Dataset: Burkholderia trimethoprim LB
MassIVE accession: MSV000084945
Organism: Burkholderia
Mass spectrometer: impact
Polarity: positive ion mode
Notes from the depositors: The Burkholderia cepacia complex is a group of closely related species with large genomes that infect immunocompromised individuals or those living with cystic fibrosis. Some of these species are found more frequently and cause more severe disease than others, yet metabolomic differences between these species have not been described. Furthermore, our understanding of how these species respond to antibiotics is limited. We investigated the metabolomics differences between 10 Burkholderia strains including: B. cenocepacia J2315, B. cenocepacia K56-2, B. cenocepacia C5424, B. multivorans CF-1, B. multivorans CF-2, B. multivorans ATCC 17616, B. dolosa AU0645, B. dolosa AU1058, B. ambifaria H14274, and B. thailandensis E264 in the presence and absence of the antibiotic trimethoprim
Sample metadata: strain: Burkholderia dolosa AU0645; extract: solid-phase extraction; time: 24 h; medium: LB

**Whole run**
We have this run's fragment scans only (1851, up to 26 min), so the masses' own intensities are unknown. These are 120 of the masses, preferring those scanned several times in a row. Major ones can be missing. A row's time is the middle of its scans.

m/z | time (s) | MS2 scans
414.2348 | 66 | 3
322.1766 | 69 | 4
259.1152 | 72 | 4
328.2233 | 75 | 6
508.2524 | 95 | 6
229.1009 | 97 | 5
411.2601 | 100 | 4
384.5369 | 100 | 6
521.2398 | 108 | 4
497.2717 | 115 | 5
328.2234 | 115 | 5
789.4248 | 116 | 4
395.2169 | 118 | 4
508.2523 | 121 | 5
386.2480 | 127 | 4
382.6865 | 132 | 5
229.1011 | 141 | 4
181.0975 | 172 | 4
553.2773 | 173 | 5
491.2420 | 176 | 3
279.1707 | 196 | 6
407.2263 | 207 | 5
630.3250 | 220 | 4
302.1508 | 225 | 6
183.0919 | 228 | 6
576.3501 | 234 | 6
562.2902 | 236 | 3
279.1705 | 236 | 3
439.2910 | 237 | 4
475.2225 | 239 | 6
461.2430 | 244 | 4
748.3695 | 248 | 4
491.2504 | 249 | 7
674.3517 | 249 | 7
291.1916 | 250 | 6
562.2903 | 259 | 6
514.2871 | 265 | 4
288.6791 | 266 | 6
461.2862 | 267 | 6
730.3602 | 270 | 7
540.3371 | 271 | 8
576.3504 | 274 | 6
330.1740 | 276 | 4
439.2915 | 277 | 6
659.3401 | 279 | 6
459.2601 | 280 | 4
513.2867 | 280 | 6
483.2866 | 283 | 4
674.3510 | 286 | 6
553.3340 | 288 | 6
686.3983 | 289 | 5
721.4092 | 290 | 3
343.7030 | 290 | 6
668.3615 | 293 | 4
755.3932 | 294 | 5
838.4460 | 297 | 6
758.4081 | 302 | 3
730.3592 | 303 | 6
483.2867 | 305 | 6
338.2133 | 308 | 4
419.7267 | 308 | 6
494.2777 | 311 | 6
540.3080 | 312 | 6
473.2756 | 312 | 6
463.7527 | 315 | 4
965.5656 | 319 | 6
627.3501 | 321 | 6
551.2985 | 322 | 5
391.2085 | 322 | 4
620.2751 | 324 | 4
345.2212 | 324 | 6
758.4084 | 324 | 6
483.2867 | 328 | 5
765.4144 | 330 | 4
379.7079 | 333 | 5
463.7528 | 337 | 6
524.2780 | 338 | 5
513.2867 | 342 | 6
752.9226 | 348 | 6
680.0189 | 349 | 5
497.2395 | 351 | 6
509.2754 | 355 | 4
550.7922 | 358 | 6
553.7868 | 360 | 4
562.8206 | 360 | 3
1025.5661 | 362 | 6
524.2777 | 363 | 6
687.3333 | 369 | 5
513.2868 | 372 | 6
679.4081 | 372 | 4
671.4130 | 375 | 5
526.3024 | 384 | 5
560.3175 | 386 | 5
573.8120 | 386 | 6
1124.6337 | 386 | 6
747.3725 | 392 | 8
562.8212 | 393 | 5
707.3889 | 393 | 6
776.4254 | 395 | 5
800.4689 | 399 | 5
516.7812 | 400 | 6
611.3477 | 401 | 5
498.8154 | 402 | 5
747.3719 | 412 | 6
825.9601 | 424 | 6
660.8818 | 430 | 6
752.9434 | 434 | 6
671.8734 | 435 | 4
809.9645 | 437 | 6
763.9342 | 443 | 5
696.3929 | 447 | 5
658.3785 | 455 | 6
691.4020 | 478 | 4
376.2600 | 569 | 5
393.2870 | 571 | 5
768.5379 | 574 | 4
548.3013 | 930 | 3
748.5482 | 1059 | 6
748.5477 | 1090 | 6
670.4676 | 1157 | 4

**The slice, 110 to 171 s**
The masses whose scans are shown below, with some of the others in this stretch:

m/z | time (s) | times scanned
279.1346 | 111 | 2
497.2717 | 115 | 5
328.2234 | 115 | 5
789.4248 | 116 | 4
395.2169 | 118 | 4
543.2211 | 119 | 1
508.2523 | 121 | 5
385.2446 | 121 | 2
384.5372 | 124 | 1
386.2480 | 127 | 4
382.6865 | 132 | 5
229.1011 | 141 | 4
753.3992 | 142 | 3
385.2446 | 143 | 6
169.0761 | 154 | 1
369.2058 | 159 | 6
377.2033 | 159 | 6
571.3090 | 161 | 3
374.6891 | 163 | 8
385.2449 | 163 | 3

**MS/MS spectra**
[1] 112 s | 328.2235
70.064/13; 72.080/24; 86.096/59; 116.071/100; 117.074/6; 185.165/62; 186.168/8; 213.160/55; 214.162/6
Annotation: Ion formula C16H30N3O4+; adduct and structure open. Possibly formed in the source.
Peak formulas, by exact mass:
  m/z 70.064 C4H8N+
  m/z 72.080 C4H10N+
  m/z 86.096 C5H12N+
  m/z 116.071 C5H10NO2+
  m/z 185.165 C10H21N2O+
  m/z 213.160 C11H21N2O2+

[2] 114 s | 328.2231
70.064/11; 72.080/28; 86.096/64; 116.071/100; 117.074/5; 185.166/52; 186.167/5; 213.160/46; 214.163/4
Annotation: Ion formula C16H30N3O4+; adduct and structure open. Likely class: Carboxylic acids and derivatives. Possibly formed in the source.
Peak formulas, by exact mass:
  m/z 70.064 C4H8N+
  m/z 72.080 C4H10N+
  m/z 86.096 C5H12N+
  m/z 116.071 C5H10NO2+
  m/z 185.166 C10H21N2O+
  m/z 213.160 C11H21N2O2+

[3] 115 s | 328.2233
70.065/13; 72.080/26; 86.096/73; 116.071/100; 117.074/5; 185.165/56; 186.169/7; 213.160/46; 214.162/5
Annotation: Ion formula C16H30N3O4+; adduct and structure open. Likely class: Carboxylic acids and derivatives. Possibly formed in the source.
Peak formulas, by exact mass:
  m/z 70.065 C4H8N+
  m/z 72.080 C4H10N+
  m/z 86.096 C5H12N+
  m/z 116.071 C5H10NO2+
  m/z 185.165 C10H21N2O+
  m/z 213.160 C11H21N2O2+

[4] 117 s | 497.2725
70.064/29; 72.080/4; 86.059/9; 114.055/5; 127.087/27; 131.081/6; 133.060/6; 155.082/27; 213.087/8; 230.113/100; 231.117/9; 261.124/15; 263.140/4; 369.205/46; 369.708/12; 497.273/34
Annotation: [M+H]+ of C22H36N6O7; a weak lead is CCC(C)C(NC(=O)C1CCCN1C(=O)CN)C(=O)N1CCCC1C(=O)NC(CC(N)=O)C(=O)O or something close to it. Likely class: Polypeptides.
Peak formulas, by exact mass:
  m/z 70.064 C4H8N+
  m/z 72.080 C4H10N+
  m/z 86.059 C4H8NO+
  m/z 114.055 C5H8NO2+
  m/z 127.087 C6H11N2O+
  m/z 131.081 C5H11N2O2+
  m/z 133.060 C4H9N2O3+
  m/z 155.082 C7H11N2O2+
  m/z 213.087 C9H13N2O4+
  m/z 230.113 C9H16N3O4+
  m/z 369.205 C21H27N3O3+•
  m/z 497.273 C22H37N6O7+ (precursor)
Possible structures for C22H36N6O7 [M+H]+ (probability):
  CCC(C)C(NC(=O)C1CCCN1C(=O)CN)C(=O)N1CCCC1C(=O)NC(CC(N)=O)C(=O)O: 0.21
  CC(C)CC(NC(=O)C1CCCN1C(=O)CN)C(=O)N1CCCC1C(=O)NC(CC(N)=O)C(=O)O (in silico): 0.05
  CCC(C)C(NC(=O)CNC(=O)C1CCCN1)C(=O)N1CCCC1C(=O)NC(CC(N)=O)C(=O)O (in silico): 0.03
  not listed: 0.71

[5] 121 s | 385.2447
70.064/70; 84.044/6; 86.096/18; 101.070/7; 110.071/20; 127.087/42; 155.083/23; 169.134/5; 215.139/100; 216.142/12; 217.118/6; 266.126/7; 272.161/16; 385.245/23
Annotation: C18H33N4O5+; most likely C18H32N4O5 as [M+H]+. No structure assigned. Likely class: Polypeptides.
Peak formulas, by exact mass:
  m/z 70.064 C4H8N+
  m/z 84.044 C4H6NO+
  m/z 86.096 C5H12N+
  m/z 101.070 C4H9N2O+
  m/z 110.071 C5H8N3+
  m/z 127.087 C6H11N2O+
  m/z 169.134 C9H17N2O+
  m/z 215.139 C10H19N2O3+
  m/z 217.118 C9H17N2O4+
  m/z 385.245 C18H33N4O5+ (precursor)

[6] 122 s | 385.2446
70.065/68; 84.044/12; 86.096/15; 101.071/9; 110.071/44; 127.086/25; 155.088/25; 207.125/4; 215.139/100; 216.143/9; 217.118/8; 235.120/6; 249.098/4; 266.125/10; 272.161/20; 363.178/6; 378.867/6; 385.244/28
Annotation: C18H33N4O5+; most likely C18H32N4O5 as [M+H]+. No structure assigned. Likely class: Polypeptides.
Peak formulas, by exact mass:
  m/z 70.065 C4H8N+
  m/z 84.044 C4H6NO+
  m/z 86.096 C5H12N+
  m/z 101.071 C4H9N2O+
  m/z 110.071 C5H8N3+
  m/z 127.086 C6H11N2O+
  m/z 207.125 C10H15N4O+
  m/z 215.139 C10H19N2O3+
  m/z 217.118 C9H17N2O4+
  m/z 266.125 C13H18N2O4+•
  m/z 272.161 C12H22N3O4+
  m/z 385.244 C18H33N4O5+ (precursor)

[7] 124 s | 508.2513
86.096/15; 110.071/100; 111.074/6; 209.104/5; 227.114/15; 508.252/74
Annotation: Ion formula C22H34N7O7+; adduct and structure open. Likely class: Polypeptides.
Peak formulas, by exact mass:
  m/z 86.096 C5H12N+
  m/z 110.071 C5H8N3+
  m/z 209.104 C9H13N4O2+
  m/z 227.114 C9H15N4O3+
  m/z 508.252 C22H34N7O7+ (precursor)

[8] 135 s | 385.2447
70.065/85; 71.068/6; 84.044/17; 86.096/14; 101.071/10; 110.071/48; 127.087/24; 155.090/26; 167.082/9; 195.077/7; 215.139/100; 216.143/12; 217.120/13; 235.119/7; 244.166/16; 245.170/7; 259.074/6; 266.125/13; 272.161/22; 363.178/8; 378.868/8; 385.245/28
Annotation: C18H33N4O5+; most likely C18H32N4O5 as [M+H]+. No structure assigned. Likely class: Polypeptides.
Peak formulas, by exact mass:
  m/z 70.065 C4H8N+
  m/z 84.044 C4H6NO+
  m/z 86.096 C5H12N+
  m/z 101.071 C4H9N2O+
  m/z 110.071 C5H8N3+
  m/z 127.087 C6H11N2O+
  m/z 167.082 C8H11N2O2+
  m/z 195.077 C9H11N2O3+
  m/z 215.139 C10H19N2O3+
  m/z 266.125 C13H18N2O4+•
  m/z 385.245 C18H33N4O5+ (precursor)
Possible structures for C18H32N4O5 [M+H]+ (probability):
  CC(C)CC(N)C(=O)NCC(=O)N1CCCC1C(=O)NC(C(=O)O)C(C)C (in silico): 0.08
  CCC(C)C(N)C(=O)NCC(=O)N1CCCC1C(=O)NC(C(=O)O)C(C)C (in silico): 0.04
  not listed: 0.88

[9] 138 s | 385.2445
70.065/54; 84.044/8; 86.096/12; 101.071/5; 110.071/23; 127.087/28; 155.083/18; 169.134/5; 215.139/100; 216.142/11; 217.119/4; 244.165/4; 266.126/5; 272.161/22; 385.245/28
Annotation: C18H33N4O5+; most likely C18H32N4O5 as [M+H]+. No structure assigned. Likely class: Polypeptides.
Peak formulas, by exact mass:
  m/z 70.065 C4H8N+
  m/z 84.044 C4H6NO+
  m/z 86.096 C5H12N+
  m/z 101.071 C4H9N2O+
  m/z 110.071 C5H8N3+
  m/z 127.087 C6H11N2O+
  m/z 169.134 C9H17N2O+
  m/z 215.139 C10H19N2O3+
  m/z 217.119 C9H17N2O4+
  m/z 244.165 C11H22N3O3+
  m/z 272.161 C12H22N3O4+
  m/z 385.245 C18H33N4O5+ (precursor)

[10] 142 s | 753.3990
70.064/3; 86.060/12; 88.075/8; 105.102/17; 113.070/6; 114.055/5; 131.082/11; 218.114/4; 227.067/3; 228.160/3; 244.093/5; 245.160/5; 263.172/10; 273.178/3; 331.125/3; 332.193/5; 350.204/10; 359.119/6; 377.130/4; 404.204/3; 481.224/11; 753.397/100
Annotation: Formula C40H49FN10O4 ([M+H]+), rings plus double bonds: 21. No structure assigned.
Peak formulas, by exact mass:
  m/z 70.064 C4H8N+
  m/z 86.060 C4H8NO+
  m/z 88.075 C4H10NO+
  m/z 105.102 C4H13N2O+
  m/z 114.055 C5H8NO2+
  m/z 131.082 C5H11N2O2+
  m/z 218.114 C9H12N7+
  m/z 227.067 C10H7N6O+
  m/z 228.160 C12H22NO3+
  m/z 244.093 C10H10N7O+
  m/z 263.172 C11H19N8+
  m/z 331.125 C13H15N8O3+
  m/z 332.193 C14H22N9O+
  m/z 350.204 C14H24N9O2+
  m/z 359.119 C22H16FN2O2+
  m/z 377.130 C22H18FN2O3+
  m/z 404.204 C18H26N7O4+
  m/z 753.397 C40H50FN10O4+ (precursor)

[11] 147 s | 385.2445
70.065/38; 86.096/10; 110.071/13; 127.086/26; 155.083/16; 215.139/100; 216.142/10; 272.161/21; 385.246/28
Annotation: C18H33N4O5+; most likely C18H32N4O5 as [M+H]+. No structure assigned.
Peak formulas, by exact mass:
  m/z 70.065 C4H8N+
  m/z 86.096 C5H12N+
  m/z 110.071 C5H8N3+
  m/z 127.086 C6H11N2O+
  m/z 215.139 C10H19N2O3+
  m/z 272.161 C12H22N3O4+
  m/z 385.246 C18H33N4O5+ (precursor)
Possible structures for C18H32N4O5 [M+H]+ (probability):
  CC(C)CC(N)C(=O)NCC(=O)N1CCCC1C(=O)NC(C(=O)O)C(C)C (in silico): 0.11
  CCC(C)C(N)C(=O)NCC(=O)N1CCCC1C(=O)NC(C(=O)O)C(C)C (in silico): 0.09
  not listed: 0.80

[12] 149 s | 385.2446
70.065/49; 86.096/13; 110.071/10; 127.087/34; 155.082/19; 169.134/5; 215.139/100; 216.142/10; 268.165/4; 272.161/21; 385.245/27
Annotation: C18H33N4O5+; most likely C18H32N4O5 as [M+H]+. No structure assigned. Likely class: Polypeptides.
Peak formulas, by exact mass:
  m/z 70.065 C4H8N+
  m/z 86.096 C5H12N+
  m/z 110.071 C5H8N3+
  m/z 127.087 C6H11N2O+
  m/z 155.082 C7H11N2O2+
  m/z 169.134 C9H17N2O+
  m/z 215.139 C10H19N2O3+
  m/z 268.165 C13H22N3O3+
  m/z 385.245 C18H33N4O5+ (precursor)
Possible structures for C18H32N4O5 [M+H]+ (probability):
  CC(C)CC(N)C(=O)NCC(=O)N1CCCC1C(=O)NC(C(=O)O)C(C)C (in silico): 0.11
  CCC(C)C(N)C(=O)NCC(=O)N1CCCC1C(=O)NC(C(=O)O)C(C)C (in silico): 0.09
  not listed: 0.80

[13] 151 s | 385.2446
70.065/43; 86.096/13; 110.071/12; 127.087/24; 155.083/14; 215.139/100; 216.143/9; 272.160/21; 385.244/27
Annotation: C18H33N4O5+; most likely C18H32N4O5 as [M+H]+. No structure assigned. Likely class: Polypeptides.
Peak formulas, by exact mass:
  m/z 70.065 C4H8N+
  m/z 86.096 C5H12N+
  m/z 110.071 C5H8N3+
  m/z 127.087 C6H11N2O+
  m/z 215.139 C10H19N2O3+
  m/z 272.160 C12H22N3O4+
  m/z 385.244 C18H33N4O5+ (precursor)

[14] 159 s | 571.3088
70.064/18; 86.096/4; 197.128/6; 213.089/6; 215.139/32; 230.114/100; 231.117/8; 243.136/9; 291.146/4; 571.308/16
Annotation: Ion formula C25H43N6O9+; adduct and structure open. Likely class: Polypeptides.
Peak formulas, by exact mass:
  m/z 70.064 C4H8N+
  m/z 86.096 C5H12N+
  m/z 197.128 C10H17N2O2+
  m/z 213.089 C10H9N6+
  m/z 215.139 C10H19N2O3+
  m/z 230.114 C9H16N3O4+
  m/z 243.136 C12H15N6+
  m/z 571.308 C25H43N6O9+ (precursor)

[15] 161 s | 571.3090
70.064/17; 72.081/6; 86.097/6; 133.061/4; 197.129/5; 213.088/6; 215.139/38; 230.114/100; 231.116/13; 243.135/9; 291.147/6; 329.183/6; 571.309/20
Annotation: C25H43N6O9+; most likely C25H42N6O9 as [M+H]+. No structure assigned. Likely class: Polypeptides.
Peak formulas, by exact mass:
  m/z 70.064 C4H8N+
  m/z 72.081 C4H10N+
  m/z 86.097 C5H12N+
  m/z 133.061 C4H9N2O3+
  m/z 197.129 C10H17N2O2+
  m/z 213.088 C10H9N6+
  m/z 215.139 C10H19N2O3+
  m/z 230.114 C9H16N3O4+
  m/z 243.135 C12H15N6+
  m/z 571.309 C25H43N6O9+ (precursor)
Possible structures for C25H42N6O9 [M+H]+ (probability):
  CCC(C)C(NC(=O)C(N)CCC(=O)O)C(=O)NC(C(=O)N1CCCC1C(=O)NC(CC(N)=O)C(=O)O)C(C)C: 0.44
  CCC(C)C(NC(=O)CCC(N)C(=O)O)C(=O)NC(C(=O)N1CCCC1C(=O)NC(CC(N)=O)C(=O)O)C(C)C (in silico): 0.03
  not listed: 0.53

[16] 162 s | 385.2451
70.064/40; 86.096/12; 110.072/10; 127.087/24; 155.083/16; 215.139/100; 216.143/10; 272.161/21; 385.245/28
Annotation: C18H33N4O5+; most likely C18H32N4O5 as [M+H]+. No structure assigned. Likely class: Polypeptides.
Peak formulas, by exact mass:
  m/z 70.064 C4H8N+
  m/z 86.096 C5H12N+
  m/z 110.072 C5H8N3+
  m/z 127.087 C6H11N2O+
  m/z 215.139 C10H19N2O3+
  m/z 272.161 C12H22N3O4+
  m/z 385.245 C18H33N4O5+ (precursor)
Possible structures for C18H32N4O5 [M+H]+ (probability):
  CC(C)CC(N)C(=O)NCC(=O)N1CCCC1C(=O)NC(C(=O)O)C(C)C (in silico): 0.11
  CCC(C)C(N)C(=O)NCC(=O)N1CCCC1C(=O)NC(C(=O)O)C(C)C (in silico): 0.09
  not listed: 0.80

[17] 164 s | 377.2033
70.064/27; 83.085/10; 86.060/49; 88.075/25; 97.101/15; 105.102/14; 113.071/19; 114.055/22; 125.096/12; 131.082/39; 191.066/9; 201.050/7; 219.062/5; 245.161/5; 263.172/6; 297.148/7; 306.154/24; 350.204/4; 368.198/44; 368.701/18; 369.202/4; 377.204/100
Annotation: By mass alone: 131.082 C5H11N2O2+, 125.096 C8H13O+, 114.055 C5H8NO2+, 113.071 C5H9N2O+, 105.102 C4H13N2O+, 97.101 C7H13+, 88.075 C4H10NO+, 86.060 C4H8NO+, 83.085 C6H11+, 70.064 C4H8N+. Often a marker: 70.064 (proline immonium); isomers are possible.

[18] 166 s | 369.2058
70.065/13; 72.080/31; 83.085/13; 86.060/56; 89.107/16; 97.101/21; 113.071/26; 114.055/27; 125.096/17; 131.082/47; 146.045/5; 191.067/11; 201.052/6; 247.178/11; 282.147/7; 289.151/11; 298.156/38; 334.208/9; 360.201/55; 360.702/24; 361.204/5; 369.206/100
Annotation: By mass alone: 146.045 C5H8NO4+, 131.082 C5H11N2O2+, 125.096 C8H13O+, 114.055 C5H8NO2+, 113.071 C5H9N2O+, 97.101 C7H13+, 89.107 C4H13N2+, 86.060 C4H8NO+, 83.085 C6H11+, 72.080 C4H10N+, 70.065 C4H8N+. Often a marker: 70.065 (proline immonium); isomers are possible.

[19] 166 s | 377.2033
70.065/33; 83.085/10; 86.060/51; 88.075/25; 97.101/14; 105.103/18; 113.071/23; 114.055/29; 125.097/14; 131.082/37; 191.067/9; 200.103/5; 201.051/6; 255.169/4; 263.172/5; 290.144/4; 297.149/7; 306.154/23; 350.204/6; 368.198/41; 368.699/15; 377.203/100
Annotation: By mass alone: 131.082 C5H11N2O2+, 125.097 C8H13O+, 114.055 C5H8NO2+, 113.071 C5H9N2O+, 105.103 C4H13N2O+, 97.101 C7H13+, 88.075 C4H10NO+, 86.060 C4H8NO+, 83.085 C6H11+, 70.065 C4H8N+. Often a marker: 70.065 (proline immonium); isomers are possible.

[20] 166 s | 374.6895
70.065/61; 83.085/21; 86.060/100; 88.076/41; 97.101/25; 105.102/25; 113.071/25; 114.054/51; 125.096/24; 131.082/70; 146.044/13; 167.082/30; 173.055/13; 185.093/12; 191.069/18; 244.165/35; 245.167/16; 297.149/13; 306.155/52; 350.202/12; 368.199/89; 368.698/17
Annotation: By mass alone: 173.055 C6H9N2O4+, 167.082 C8H11N2O2+, 131.082 C5H11N2O2+, 125.096 C8H13O+, 114.054 C5H8NO2+, 113.071 C5H9N2O+, 105.102 C4H13N2O+, 97.101 C7H13+, 88.076 C4H10NO+, 86.060 C4H8NO+, 83.085 C6H11+, 70.065 C4H8N+. Often a marker: 70.065 (proline immonium); isomers are possible.

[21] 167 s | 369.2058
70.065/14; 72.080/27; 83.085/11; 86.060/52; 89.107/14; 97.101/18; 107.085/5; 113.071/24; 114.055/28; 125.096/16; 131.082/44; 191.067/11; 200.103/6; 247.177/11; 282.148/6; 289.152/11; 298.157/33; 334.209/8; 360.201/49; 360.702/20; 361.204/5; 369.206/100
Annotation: By mass alone: 131.082 C5H11N2O2+, 125.096 C8H13O+, 114.055 C5H8NO2+, 113.071 C5H9N2O+, 107.085 C8H11+, 97.101 C7H13+, 89.107 C4H13N2+, 86.060 C4H8NO+, 83.085 C6H11+, 72.080 C4H10N+, 70.065 C4H8N+. Often a marker: 70.065 (proline immonium); isomers are possible.

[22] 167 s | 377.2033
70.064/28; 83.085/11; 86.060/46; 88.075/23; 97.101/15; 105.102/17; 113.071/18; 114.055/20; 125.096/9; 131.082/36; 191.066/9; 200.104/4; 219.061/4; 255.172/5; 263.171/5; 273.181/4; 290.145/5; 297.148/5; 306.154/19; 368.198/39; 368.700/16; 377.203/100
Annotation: By mass alone: 125.096 C8H13O+, 114.055 C5H8NO2+, 113.071 C5H9N2O+, 105.102 C4H13N2O+, 97.101 C7H13+, 88.075 C4H10NO+, 86.060 C4H8NO+, 83.085 C6H11+, 70.064 C4H8N+. Often a marker: 70.064 (proline immonium); isomers are possible.

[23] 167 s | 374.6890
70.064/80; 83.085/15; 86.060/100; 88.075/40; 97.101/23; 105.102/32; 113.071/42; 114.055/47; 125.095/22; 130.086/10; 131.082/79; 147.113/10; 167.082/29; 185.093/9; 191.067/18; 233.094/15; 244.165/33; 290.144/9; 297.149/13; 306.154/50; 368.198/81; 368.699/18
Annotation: By mass alone: 147.113 C6H15N2O2+, 131.082 C5H11N2O2+, 130.086 C6H12NO2+, 114.055 C5H8NO2+, 113.071 C5H9N2O+, 105.102 C4H13N2O+, 97.101 C7H13+, 88.075 C4H10NO+, 86.060 C4H8NO+.

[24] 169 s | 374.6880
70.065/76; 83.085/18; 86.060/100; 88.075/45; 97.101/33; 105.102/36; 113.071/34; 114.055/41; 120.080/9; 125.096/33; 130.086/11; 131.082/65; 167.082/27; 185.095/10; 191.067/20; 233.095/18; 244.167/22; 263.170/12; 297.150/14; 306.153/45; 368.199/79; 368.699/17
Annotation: By mass alone: 131.082 C5H11N2O2+, 130.086 C6H12NO2+, 125.096 C8H13O+, 120.080 C8H10N+, 114.055 C5H8NO2+, 113.071 C5H9N2O+, 105.102 C4H13N2O+, 97.101 C7H13+, 88.075 C4H10NO+, 86.060 C4H8NO+, 83.085 C6H11+, 70.065 C4H8N+. Often a marker: 70.065 (proline immonium); isomers are possible.

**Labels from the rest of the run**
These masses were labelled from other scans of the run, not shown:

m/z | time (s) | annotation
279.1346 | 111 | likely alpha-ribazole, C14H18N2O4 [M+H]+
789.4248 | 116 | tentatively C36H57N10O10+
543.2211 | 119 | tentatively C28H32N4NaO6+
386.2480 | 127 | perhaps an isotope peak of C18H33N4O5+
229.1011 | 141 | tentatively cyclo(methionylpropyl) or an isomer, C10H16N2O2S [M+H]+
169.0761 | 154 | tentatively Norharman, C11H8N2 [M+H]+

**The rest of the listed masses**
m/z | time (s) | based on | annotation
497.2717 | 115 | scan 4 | tentatively CCC(C)C(NC(=O)C1CCCN1C(=O)CN)C(=O)N1CCCC1C(=O)NC(CC(N)=O)C(=O)O or an isomer, C22H36N6O7 [M+H]+
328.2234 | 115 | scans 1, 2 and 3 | C16H30N3O4+
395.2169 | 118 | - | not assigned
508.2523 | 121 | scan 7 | C22H34N7O7+
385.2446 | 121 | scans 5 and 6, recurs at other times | probably C18H32N4O5 [M+H]+ (perhaps background, or a peak's tail)
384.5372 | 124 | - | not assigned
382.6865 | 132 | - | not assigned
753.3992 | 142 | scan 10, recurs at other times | probably C40H49FN10O4 [M+H]+ (perhaps background, or a peak's tail)
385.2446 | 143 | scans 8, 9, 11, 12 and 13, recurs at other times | probably C18H32N4O5 [M+H]+ (perhaps background, or a peak's tail)
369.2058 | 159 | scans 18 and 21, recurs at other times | not assigned (perhaps background, or a peak's tail)
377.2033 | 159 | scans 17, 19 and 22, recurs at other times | not assigned (perhaps background, or a peak's tail)
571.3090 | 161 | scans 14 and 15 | probably C25H42N6O9 [M+H]+
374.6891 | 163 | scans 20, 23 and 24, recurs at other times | not assigned (perhaps background, or a peak's tail)
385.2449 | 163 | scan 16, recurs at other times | probably C18H32N4O5 [M+H]+ (perhaps background, or a peak's tail)